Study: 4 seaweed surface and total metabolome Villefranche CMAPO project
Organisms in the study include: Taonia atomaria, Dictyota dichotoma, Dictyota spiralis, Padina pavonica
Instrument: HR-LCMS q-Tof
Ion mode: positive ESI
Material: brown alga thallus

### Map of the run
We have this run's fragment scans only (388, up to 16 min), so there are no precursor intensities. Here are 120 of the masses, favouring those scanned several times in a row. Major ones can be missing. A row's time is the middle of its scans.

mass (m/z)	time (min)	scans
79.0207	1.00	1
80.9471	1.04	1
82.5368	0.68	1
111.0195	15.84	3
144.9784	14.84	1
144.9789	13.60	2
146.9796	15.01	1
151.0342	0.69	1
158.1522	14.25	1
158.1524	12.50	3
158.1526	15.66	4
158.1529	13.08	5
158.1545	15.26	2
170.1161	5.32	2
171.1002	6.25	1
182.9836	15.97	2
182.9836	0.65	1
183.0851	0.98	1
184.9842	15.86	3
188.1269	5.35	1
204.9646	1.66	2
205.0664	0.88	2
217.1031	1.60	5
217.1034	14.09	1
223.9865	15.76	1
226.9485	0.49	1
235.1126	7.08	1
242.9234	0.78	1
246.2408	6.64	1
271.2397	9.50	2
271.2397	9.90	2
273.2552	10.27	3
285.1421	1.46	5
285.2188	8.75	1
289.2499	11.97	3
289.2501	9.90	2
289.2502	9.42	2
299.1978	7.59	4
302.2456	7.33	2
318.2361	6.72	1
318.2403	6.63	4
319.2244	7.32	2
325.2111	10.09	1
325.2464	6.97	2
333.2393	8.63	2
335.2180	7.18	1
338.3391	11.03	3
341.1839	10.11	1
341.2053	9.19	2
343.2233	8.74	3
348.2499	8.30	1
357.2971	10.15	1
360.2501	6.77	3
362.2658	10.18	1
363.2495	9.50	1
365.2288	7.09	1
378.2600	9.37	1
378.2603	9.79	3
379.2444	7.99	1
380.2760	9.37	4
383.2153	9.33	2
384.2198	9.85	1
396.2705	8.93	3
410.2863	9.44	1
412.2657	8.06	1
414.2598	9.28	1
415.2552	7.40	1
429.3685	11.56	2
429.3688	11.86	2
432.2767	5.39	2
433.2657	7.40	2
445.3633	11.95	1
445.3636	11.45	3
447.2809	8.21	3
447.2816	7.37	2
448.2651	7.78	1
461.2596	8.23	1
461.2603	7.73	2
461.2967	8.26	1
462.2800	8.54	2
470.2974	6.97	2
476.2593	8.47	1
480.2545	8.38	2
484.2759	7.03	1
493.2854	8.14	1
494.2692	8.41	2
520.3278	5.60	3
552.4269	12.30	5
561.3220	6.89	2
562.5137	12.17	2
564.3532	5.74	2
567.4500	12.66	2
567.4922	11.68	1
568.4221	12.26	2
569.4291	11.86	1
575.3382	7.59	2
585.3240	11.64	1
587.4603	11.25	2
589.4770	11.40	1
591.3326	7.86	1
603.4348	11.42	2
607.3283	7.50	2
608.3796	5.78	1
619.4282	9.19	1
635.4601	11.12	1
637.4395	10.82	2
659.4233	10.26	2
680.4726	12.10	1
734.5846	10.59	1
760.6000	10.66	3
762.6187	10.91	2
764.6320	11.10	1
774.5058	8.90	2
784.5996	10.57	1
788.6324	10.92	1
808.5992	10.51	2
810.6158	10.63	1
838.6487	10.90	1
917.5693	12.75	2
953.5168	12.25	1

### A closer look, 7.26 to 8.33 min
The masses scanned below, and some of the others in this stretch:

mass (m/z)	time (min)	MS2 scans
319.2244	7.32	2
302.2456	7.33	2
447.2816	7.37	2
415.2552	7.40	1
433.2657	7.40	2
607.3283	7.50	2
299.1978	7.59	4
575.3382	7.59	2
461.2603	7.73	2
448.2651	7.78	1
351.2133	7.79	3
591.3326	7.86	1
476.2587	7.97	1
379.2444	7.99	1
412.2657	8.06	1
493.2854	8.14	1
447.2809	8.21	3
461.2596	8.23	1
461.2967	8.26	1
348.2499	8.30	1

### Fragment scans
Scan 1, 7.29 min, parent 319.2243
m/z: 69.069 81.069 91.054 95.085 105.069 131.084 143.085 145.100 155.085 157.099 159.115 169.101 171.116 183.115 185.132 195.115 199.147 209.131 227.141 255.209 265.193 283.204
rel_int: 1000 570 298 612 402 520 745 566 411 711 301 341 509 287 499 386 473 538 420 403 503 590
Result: The ion is C20H31O3+.
Peak formulas, by exact mass: 69.069 C5H9+; 81.069 C6H9+; 91.054 C7H7+; 95.085 C7H11+; 105.069 C8H9+; 131.084 C10H11+ (C10H20O3 lost); 143.085 C11H11+ (C9H20O3 lost); 155.085 C12H11+; 157.099 C12H13+ (C8H18O3 lost); 159.115 C12H15+ (C8H16O3 lost); 169.101 C13H13+; 171.116 C13H15+ (C7H16O3 lost); 185.132 C14H17+ (C6H14O3 lost); 199.147 C15H19+ (C5H12O3 lost); 255.209 C19H27+ (CH2O2 + H2O lost); 265.193 C20H25+ (3 H2O lost); 283.204 C20H27O+ (2 H2O lost)

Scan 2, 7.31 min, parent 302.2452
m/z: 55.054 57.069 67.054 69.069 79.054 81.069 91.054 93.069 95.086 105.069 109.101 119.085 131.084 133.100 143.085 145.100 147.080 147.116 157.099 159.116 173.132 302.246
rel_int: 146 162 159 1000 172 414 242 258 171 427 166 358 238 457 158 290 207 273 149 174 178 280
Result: The ion is C20H32NO+.
Peak formulas, by exact mass: 55.054 C4H7+; 57.069 C4H9+; 67.054 C5H7+; 69.069 C5H9+; 79.054 C6H7+; 81.069 C6H9+; 91.054 C7H7+; 93.069 C7H9+; 95.086 C7H11+; 105.069 C8H9+ (C12H23NO lost); 109.101 C8H13+ (C12H19NO lost); 119.085 C9H11+ (C11H21NO lost); 131.084 C10H11+ (C10H21NO lost); 143.085 C11H11+ (C9H21NO lost); 147.080 C10H11O+ (C10H21N lost); 147.116 C11H15+ (C9H17NO lost); 157.099 C12H13+ (C8H19NO lost); 159.116 C12H15+ (C8H17NO lost); 173.132 C13H17+ (C7H15NO lost); 302.246 C20H32NO+ precursor

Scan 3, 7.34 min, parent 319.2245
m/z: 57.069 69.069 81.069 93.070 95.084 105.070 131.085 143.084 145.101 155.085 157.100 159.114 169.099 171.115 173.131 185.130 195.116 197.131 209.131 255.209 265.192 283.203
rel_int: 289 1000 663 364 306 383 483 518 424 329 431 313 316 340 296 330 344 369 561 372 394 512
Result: The ion is C20H31O3+.
Peak formulas, by exact mass: 57.069 C4H9+; 69.069 C5H9+; 81.069 C6H9+; 93.070 C7H9+; 95.084 C7H11+; 105.070 C8H9+; 131.085 C10H11+ (C10H20O3 lost); 143.084 C11H11+ (C9H20O3 lost); 155.085 C12H11+; 157.100 C12H13+ (C8H18O3 lost); 169.099 C13H13+; 173.131 C13H17+ (C7H14O3 lost); 255.209 C19H27+ (CH2O2 + H2O lost); 265.192 C20H25+ (3 H2O lost); 283.203 C20H27O+ (2 H2O lost)
Chance of each structure for C20H30O3 [M+H]+: 6% C=C1CC23CC(=O)C4C(CO)(CO)CCCC4(C)C2CCC1C3; 4% CC(C)=CCCC(C)C1C(O)CC(C)=CCC=C(C=O)C1C=O; 90% not listed

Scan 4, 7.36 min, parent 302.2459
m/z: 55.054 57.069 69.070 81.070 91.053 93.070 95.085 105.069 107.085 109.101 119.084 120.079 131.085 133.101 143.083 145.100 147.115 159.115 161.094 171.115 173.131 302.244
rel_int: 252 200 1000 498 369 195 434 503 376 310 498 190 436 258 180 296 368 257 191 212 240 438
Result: The ion is C20H32NO+.
Peak formulas, by exact mass: 55.054 C4H7+; 57.069 C4H9+; 69.070 C5H9+; 81.070 C6H9+; 91.053 C7H7+; 93.070 C7H9+; 95.085 C7H11+; 105.069 C8H9+ (C12H23NO lost); 107.085 C8H11+ (C12H21NO lost); 109.101 C8H13+ (C12H19NO lost); 119.084 C9H11+ (C11H21NO lost); 131.085 C10H11+ (C10H21NO lost); 147.115 C11H15+ (C9H17NO lost); 161.094 C11H13O+ (C9H19N lost); 171.115 C13H15+ (C7H17NO lost); 173.131 C13H17+ (C7H15NO lost); 302.244 C20H32NO+ precursor

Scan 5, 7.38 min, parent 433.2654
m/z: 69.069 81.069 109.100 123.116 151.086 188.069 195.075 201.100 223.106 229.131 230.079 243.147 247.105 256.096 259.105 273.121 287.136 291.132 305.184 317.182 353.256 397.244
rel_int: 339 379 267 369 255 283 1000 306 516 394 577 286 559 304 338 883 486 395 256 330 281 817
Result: The ion is C24H37N2O5+.
Peak formulas, by exact mass: 69.069 C5H9+; 81.069 C6H9+; 109.100 C8H13+; 123.116 C9H15+; 151.086 C8H11N2O+; 188.069 C11H10NO2+; 195.075 C9H11N2O3+; 201.100 C12H13N2O+; 223.106 C11H15N2O3+; 229.131 C14H17N2O+; 230.079 C13H12NO3+; 243.147 C15H19N2O+ (C9H18O4 lost); 247.105 C13H15N2O3+ (C11H22O2 lost); 259.105 C14H15N2O3+ (C10H22O2 lost); 273.121 C15H17N2O3+ (C9H20O2 lost); 291.132 C15H19N2O4+ (C9H18O lost); 305.184 C17H25N2O3+ (C7H12O2 lost); 353.256 C23H33N2O+ (CH4O4 lost); 397.244 C24H33N2O3+ (2 H2O lost)

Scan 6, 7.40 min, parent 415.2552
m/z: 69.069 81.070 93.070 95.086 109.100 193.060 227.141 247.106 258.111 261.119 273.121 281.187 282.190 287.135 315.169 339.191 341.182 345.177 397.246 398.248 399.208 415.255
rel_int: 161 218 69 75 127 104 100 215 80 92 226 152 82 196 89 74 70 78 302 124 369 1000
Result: The ion is C24H35N2O4+. This ion alone may not settle the call.
Peak formulas, by exact mass: 69.069 C5H9+; 81.070 C6H9+; 93.070 C7H9+; 95.086 C7H11+; 109.100 C8H13+; 193.060 C9H9N2O3+; 227.141 C16H19O+ (C8H16N2O3 lost); 247.106 C13H15N2O3+ (C11H20O lost); 258.111 C15H16NO3+ (C9H19NO lost); 273.121 C15H17N2O3+ (C9H18O lost); 315.169 C18H23N2O3+ (C6H12O lost); 397.246 C24H33N2O3+ (H2O lost); 415.255 C24H35N2O4+ precursor

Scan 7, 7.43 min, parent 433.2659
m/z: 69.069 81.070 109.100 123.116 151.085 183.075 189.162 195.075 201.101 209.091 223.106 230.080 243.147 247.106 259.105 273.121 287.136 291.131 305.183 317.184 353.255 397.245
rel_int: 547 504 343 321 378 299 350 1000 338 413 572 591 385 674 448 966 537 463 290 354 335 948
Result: The ion is C24H37N2O5+.
Peak formulas, by exact mass: 69.069 C5H9+; 81.070 C6H9+; 109.100 C8H13+; 123.116 C9H15+; 151.085 C8H11N2O+; 183.075 C8H11N2O3+; 189.162 C14H21+; 195.075 C9H11N2O3+; 201.101 C12H13N2O+; 209.091 C10H13N2O3+; 223.106 C11H15N2O3+; 230.080 C13H12NO3+; 243.147 C15H19N2O+ (C9H18O4 lost); 247.106 C13H15N2O3+ (C11H22O2 lost); 259.105 C14H15N2O3+ (C10H22O2 lost); 273.121 C15H17N2O3+ (C9H20O2 lost); 287.136 C16H19N2O3+ (C8H18O2 lost); 291.131 C15H19N2O4+ (C9H18O lost); 305.183 C17H25N2O3+ (C7H12O2 lost); 317.184 C18H25N2O3+ (C6H12O2 lost); 353.255 C20H35NO4+•; 397.245 C24H33N2O3+ (2 H2O lost)

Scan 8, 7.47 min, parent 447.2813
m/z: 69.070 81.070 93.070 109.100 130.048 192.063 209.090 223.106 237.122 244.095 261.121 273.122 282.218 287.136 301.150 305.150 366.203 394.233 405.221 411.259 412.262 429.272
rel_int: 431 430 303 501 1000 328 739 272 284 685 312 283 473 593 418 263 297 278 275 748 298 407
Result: Precursor loses H2O to 429.272. Low-mass fragments fit 81.070 C6H9+, 69.070 C5H9+.

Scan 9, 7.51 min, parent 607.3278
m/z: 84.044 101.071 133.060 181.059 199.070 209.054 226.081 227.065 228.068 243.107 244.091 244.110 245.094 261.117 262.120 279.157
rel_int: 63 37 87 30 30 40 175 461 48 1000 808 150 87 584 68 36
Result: Low-mass fragments fit 84.044 C4H6NO+. Formula candidates: C30H47N4O9+, score 0.10.

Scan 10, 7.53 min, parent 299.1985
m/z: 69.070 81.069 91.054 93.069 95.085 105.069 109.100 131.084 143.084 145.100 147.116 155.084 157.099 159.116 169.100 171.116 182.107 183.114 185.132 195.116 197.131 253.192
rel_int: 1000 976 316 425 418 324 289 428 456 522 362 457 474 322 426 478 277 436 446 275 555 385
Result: The ion is C20H27O2+.
Peak formulas, by exact mass: 69.070 C5H9+; 81.069 C6H9+; 91.054 C7H7+; 93.069 C7H9+; 95.085 C7H11+; 105.069 C8H9+ (C12H18O2 lost); 109.100 C8H13+ (C12H14O2 lost); 131.084 C10H11+ (C10H16O2 lost); 143.084 C11H11+ (C9H16O2 lost); 147.116 C11H15+ (C9H12O2 lost); 155.084 C12H11+ (C8H16O2 lost); 157.099 C12H13+ (C8H14O2 lost); 159.116 C12H15+ (C8H12O2 lost); 169.100 C13H13+ (C7H14O2 lost); 171.116 C13H15+ (C7H12O2 lost); 182.107 C14H14+•; 185.132 C14H17+ (C6H10O2 lost); 195.116 C15H15+ (C5H12O2 lost); 197.131 C15H17+ (C5H10O2 lost)

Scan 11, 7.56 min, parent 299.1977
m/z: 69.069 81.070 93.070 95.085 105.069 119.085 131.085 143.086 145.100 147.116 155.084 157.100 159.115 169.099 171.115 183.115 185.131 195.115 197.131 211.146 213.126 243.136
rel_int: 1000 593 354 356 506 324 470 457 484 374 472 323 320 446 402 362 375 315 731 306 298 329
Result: The ion is C20H27O2+.
Peak formulas, by exact mass: 69.069 C5H9+; 81.070 C6H9+; 93.070 C7H9+; 95.085 C7H11+; 105.069 C8H9+ (C12H18O2 lost); 119.085 C9H11+ (C11H16O2 lost); 131.085 C10H11+ (C10H16O2 lost); 143.086 C11H11+ (C9H16O2 lost); 147.116 C11H15+ (C9H12O2 lost); 155.084 C12H11+ (C8H16O2 lost); 157.100 C12H13+ (C8H14O2 lost); 159.115 C12H15+ (C8H12O2 lost); 169.099 C13H13+ (C7H14O2 lost); 183.115 C14H15+ (C6H12O2 lost); 185.131 C14H17+ (C6H10O2 lost); 195.115 C15H15+ (C5H12O2 lost); 197.131 C15H17+ (C5H10O2 lost); 211.146 C16H19+ (C4H8O2 lost); 213.126 C15H17O+ (C5H10O lost); 243.136 C16H19O2+ (C4H8 lost)

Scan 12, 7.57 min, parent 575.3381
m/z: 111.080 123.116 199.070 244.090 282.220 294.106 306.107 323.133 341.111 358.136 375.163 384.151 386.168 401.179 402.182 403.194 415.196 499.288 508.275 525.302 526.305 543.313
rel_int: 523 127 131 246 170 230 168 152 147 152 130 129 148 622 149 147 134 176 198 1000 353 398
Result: Precursor loses CH4O to 543.313. Low-mass fragments fit 123.116 C9H15+, 111.080 C7H11O+.

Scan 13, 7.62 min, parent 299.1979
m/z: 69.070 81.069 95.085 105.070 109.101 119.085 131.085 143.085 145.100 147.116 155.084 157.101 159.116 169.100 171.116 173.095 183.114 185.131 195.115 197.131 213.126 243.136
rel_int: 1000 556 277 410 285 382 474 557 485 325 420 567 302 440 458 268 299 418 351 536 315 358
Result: The ion is C20H27O2+.
Peak formulas, by exact mass: 69.070 C5H9+; 81.069 C6H9+; 95.085 C7H11+; 105.070 C8H9+ (C12H18O2 lost); 109.101 C8H13+ (C12H14O2 lost); 119.085 C9H11+ (C11H16O2 lost); 131.085 C10H11+ (C10H16O2 lost); 143.085 C11H11+ (C9H16O2 lost); 147.116 C11H15+ (C9H12O2 lost); 155.084 C12H11+ (C8H16O2 lost); 157.101 C12H13+ (C8H14O2 lost); 159.116 C12H15+ (C8H12O2 lost); 169.100 C13H13+ (C7H14O2 lost); 171.116 C13H15+ (C7H12O2 lost); 173.095 C12H13O+ (C8H14O lost); 185.131 C14H17+ (C6H10O2 lost); 195.115 C15H15+ (C5H12O2 lost); 197.131 C15H17+ (C5H10O2 lost); 213.126 C15H17O+ (C5H10O lost); 243.136 C16H19O2+ (C4H8 lost)

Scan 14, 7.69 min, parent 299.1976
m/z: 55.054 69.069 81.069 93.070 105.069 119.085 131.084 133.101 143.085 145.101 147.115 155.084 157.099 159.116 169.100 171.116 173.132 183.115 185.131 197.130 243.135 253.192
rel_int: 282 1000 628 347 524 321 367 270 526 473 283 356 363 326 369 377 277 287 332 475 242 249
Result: The ion is C20H27O2+.
Peak formulas, by exact mass: 55.054 C4H7+; 69.069 C5H9+; 81.069 C6H9+; 93.070 C7H9+; 105.069 C8H9+ (C12H18O2 lost); 119.085 C9H11+ (C11H16O2 lost); 131.084 C10H11+ (C10H16O2 lost); 143.085 C11H11+ (C9H16O2 lost); 147.115 C11H15+ (C9H12O2 lost); 155.084 C12H11+ (C8H16O2 lost); 159.116 C12H15+ (C8H12O2 lost); 169.100 C13H13+ (C7H14O2 lost); 171.116 C13H15+ (C7H12O2 lost); 173.132 C13H17+ (C7H10O2 lost); 183.115 C14H15+ (C6H12O2 lost); 185.131 C14H17+ (C6H10O2 lost); 197.130 C15H17+ (C5H10O2 lost); 243.135 C16H19O2+ (C4H8 lost)

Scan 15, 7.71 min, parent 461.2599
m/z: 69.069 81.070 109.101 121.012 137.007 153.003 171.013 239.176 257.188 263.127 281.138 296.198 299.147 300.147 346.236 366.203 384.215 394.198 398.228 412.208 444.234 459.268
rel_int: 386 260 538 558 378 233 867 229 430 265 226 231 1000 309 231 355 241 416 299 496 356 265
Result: C25H37N2O6+; most likely C25H33NO6 as [M+NH4]+. No structure assigned.
Peak formulas, by exact mass: 69.069 C5H9+; 81.070 C6H9+; 109.101 C8H13+; 121.012 C3H5O5+; 137.007 C3H5O6+; 257.188 C18H25O+; 263.127 C15H19O4+ (C10H18N2O2 lost); 281.138 C15H21O5+ (C10H16N2O lost); 296.198 C20H26NO+ (C5H11NO5 lost); 299.147 C15H23O6+ (C10H14N2 lost); 346.236 C21H32NO3+ (C4H5NO3 lost); 366.203 C23H28NO3+; 384.215 C23H30NO4+ (C2H7NO2 lost); 394.198 C24H28NO4+; 412.208 C24H30NO5+; 444.234 C25H34NO6+ (NH3 lost)

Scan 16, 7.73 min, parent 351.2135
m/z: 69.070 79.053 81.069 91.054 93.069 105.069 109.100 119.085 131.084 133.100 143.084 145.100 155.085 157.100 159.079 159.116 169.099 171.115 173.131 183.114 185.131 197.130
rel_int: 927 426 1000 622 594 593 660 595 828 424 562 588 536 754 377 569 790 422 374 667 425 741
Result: C20H31O5+; most likely C20H30O5 as [M+H]+. No structure assigned.
Peak formulas, by exact mass: 69.070 C5H9+; 79.053 C6H7+; 81.069 C6H9+; 91.054 C7H7+; 93.069 C7H9+; 105.069 C8H9+; 109.100 C8H13+; 119.085 C9H11+; 131.084 C10H11+; 143.084 C11H11+; 155.085 C12H11+; 157.100 C12H13+ (C8H18O5 lost); 159.079 C11H11O+ (C9H20O4 lost); 159.116 C12H15+ (C8H16O5 lost); 171.115 C13H15+ (C7H16O5 lost); 173.131 C13H17+ (C7H14O5 lost); 185.131 C14H17+ (C6H14O5 lost)

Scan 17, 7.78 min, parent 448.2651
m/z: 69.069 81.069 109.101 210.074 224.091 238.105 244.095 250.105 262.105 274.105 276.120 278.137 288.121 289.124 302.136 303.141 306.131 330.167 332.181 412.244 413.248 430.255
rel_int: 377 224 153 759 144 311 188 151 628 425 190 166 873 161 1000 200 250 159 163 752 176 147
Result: C25H38NO6+; most likely C25H37NO6 as [M+H]+. No structure assigned.
Peak formulas, by exact mass: 69.069 C5H9+; 81.069 C6H9+; 109.101 C8H13+; 210.074 C10H12NO4+; 224.091 C11H14NO4+; 238.105 C12H16NO4+; 244.095 C14H14NO3+; 250.105 C13H16NO4+ (C12H22O2 lost); 262.105 C14H16NO4+ (C11H22O2 lost); 274.105 C15H16NO4+ (C10H22O2 lost); 278.137 C15H20NO4+ (C10H18O2 lost); 288.121 C16H18NO4+ (C9H20O2 lost); 302.136 C17H20NO4+ (C8H18O2 lost); 306.131 C16H20NO5+ (C9H18O lost); 330.167 C19H24NO4+ (C6H14O2 lost); 412.244 C25H34NO4+ (2 H2O lost); 430.255 C25H36NO5+ (H2O lost)

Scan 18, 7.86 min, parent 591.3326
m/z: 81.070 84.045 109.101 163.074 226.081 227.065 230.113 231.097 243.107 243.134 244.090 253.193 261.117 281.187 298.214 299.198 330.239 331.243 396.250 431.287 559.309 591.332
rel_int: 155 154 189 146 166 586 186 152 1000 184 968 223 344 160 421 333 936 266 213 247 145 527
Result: Precursor loses CH4O to 559.309. Low-mass fragments fit 109.101 C8H13+, 84.045 C4H6NO+, 81.070 C6H9+. Commonly read as 84.045 (glutamate or glutamine fragment), though other structures fit.

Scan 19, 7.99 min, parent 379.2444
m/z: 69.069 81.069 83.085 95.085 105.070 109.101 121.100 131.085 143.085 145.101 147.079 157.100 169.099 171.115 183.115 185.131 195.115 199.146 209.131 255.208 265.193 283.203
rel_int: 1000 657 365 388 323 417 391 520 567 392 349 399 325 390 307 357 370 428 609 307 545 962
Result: C22H35O5+; most likely C22H34O5 as [M+H]+. No structure assigned.
Peak formulas, by exact mass: 69.069 C5H9+; 81.069 C6H9+; 83.085 C6H11+; 95.085 C7H11+; 105.070 C8H9+; 109.101 C8H13+; 131.085 C10H11+; 143.085 C11H11+; 147.079 C10H11O+; 157.100 C12H13+; 171.115 C13H15+; 183.115 C14H15+; 185.131 C14H17+ (C8H18O5 lost); 195.115 C15H15+; 255.208 C19H27+ (C3H8O5 lost); 265.193 C20H25+; 283.203 C20H27O+

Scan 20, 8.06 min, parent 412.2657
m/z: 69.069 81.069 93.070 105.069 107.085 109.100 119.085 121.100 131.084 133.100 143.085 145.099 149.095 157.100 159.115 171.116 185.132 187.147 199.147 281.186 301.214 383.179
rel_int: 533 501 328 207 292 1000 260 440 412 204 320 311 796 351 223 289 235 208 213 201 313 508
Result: Best ion formula, uncertain: C22H38NO6+.
Peak formulas, by exact mass: 69.069 C5H9+; 81.069 C6H9+; 93.070 C7H9+; 105.069 C8H9+; 107.085 C8H11+; 109.100 C8H13+; 119.085 C9H11+; 131.084 C10H11+; 143.085 C11H11+; 149.095 C10H13O+; 157.100 C12H13+; 159.115 C12H15+; 171.116 C13H15+; 185.132 C14H17+; 187.147 C14H19+; 199.147 C15H19+; 301.214 C20H29O2+

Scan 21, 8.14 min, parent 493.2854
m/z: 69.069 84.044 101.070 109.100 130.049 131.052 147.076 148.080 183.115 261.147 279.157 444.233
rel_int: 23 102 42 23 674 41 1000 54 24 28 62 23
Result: C26H41N2O7+; most likely C26H40N2O7 as [M+H]+. No structure assigned.
Peak formulas, by exact mass: 84.044 C4H6NO+; 101.070 C4H9N2O+; 130.049 C5H8NO3+; 147.076 C5H11N2O3+; 279.157 C16H23O4+

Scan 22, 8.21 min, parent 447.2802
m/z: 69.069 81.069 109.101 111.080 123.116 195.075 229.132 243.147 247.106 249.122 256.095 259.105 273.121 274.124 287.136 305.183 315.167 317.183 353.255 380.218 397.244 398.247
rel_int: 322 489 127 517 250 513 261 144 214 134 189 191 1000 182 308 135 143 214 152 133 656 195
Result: Low-mass fragments fit 123.116 C9H15+, 111.080 C7H11O+, 109.101 C8H13+, 81.069 C6H9+, 69.069 C5H9+.

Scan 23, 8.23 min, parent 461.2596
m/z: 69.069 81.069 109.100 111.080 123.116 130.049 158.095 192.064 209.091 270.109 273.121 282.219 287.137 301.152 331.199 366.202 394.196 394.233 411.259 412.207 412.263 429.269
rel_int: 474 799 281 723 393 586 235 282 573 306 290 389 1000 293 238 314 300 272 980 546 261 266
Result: Low-mass fragments fit 158.095 C11H12N+, 130.049 C5H8NO3+, 123.116 C9H15+, 111.080 C7H11O+, 109.100 C8H13+, 81.069 C6H9+, 69.069 C5H9+.

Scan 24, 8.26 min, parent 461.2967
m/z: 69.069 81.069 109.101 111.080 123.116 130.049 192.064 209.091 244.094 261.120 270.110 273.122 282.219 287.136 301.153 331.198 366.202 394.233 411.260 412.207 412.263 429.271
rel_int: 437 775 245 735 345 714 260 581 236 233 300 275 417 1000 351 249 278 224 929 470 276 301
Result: Precursor loses CH4O to 429.271. Formula candidates: C26H41N2O5+, score 0.69. If C26H41N2O5+: fragments: 429.271 C25H37N2O4+, 411.260 C25H35N2O3+, 331.198 C19H27N2O3+, 301.153 C17H21N2O3+, 287.136 C16H19N2O3+, 282.219 C20H28N+, 273.122 C15H17N2O3+, 244.094 C14H14NO3+, 209.091 C10H13N2O3+, 192.064 C10H10NO3+, 130.049 C5H8NO3+, 123.116 C9H15+, 111.080 C7H11O+, 109.101 C8H13+, 81.069 C6H9+, 69.069 C5H9+.

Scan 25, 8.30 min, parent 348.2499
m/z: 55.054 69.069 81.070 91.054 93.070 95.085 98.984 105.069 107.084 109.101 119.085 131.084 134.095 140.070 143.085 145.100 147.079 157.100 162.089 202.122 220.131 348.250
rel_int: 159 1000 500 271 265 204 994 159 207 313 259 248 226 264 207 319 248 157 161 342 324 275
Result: The ion is C21H34NO3+.
Peak formulas, by exact mass: 55.054 C4H7+; 69.069 C5H9+; 81.070 C6H9+; 91.054 C7H7+; 93.070 C7H9+; 95.085 C7H11+; 105.069 C8H9+; 107.084 C8H11+; 109.101 C8H13+; 119.085 C9H11+; 131.084 C10H11+; 134.095 C9H12N+; 140.070 C7H10NO2+; 143.085 C11H11+; 147.079 C10H11O+; 157.100 C12H13+ (C9H21NO3 lost); 162.089 C10H12NO+ (C11H22O2 lost); 202.122 C13H16NO+ (C8H18O2 lost); 220.131 C13H18NO2+ (C8H16O lost); 348.250 C21H34NO3+ precursor

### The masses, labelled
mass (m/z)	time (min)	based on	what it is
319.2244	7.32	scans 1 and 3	C20H31O3+
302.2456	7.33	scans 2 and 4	C20H32NO+
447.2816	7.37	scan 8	unlabelled
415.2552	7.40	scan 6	probably C24H35N2O4+
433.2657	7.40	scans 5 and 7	C24H37N2O5+
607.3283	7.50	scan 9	unlabelled
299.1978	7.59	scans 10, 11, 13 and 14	C20H27O2+
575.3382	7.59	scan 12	unlabelled
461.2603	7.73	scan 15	probably C25H33NO6 [M+NH4]+
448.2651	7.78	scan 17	probably C25H37NO6 [M+H]+
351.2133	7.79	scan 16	probably C20H30O5 [M+H]+
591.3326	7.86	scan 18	unlabelled
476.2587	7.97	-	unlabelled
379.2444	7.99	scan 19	probably C22H34O5 [M+H]+
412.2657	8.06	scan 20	tentatively C22H38NO6+
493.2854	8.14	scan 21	probably C26H40N2O7 [M+H]+
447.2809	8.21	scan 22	unlabelled
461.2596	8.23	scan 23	unlabelled
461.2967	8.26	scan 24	unlabelled
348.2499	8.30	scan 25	C21H34NO3+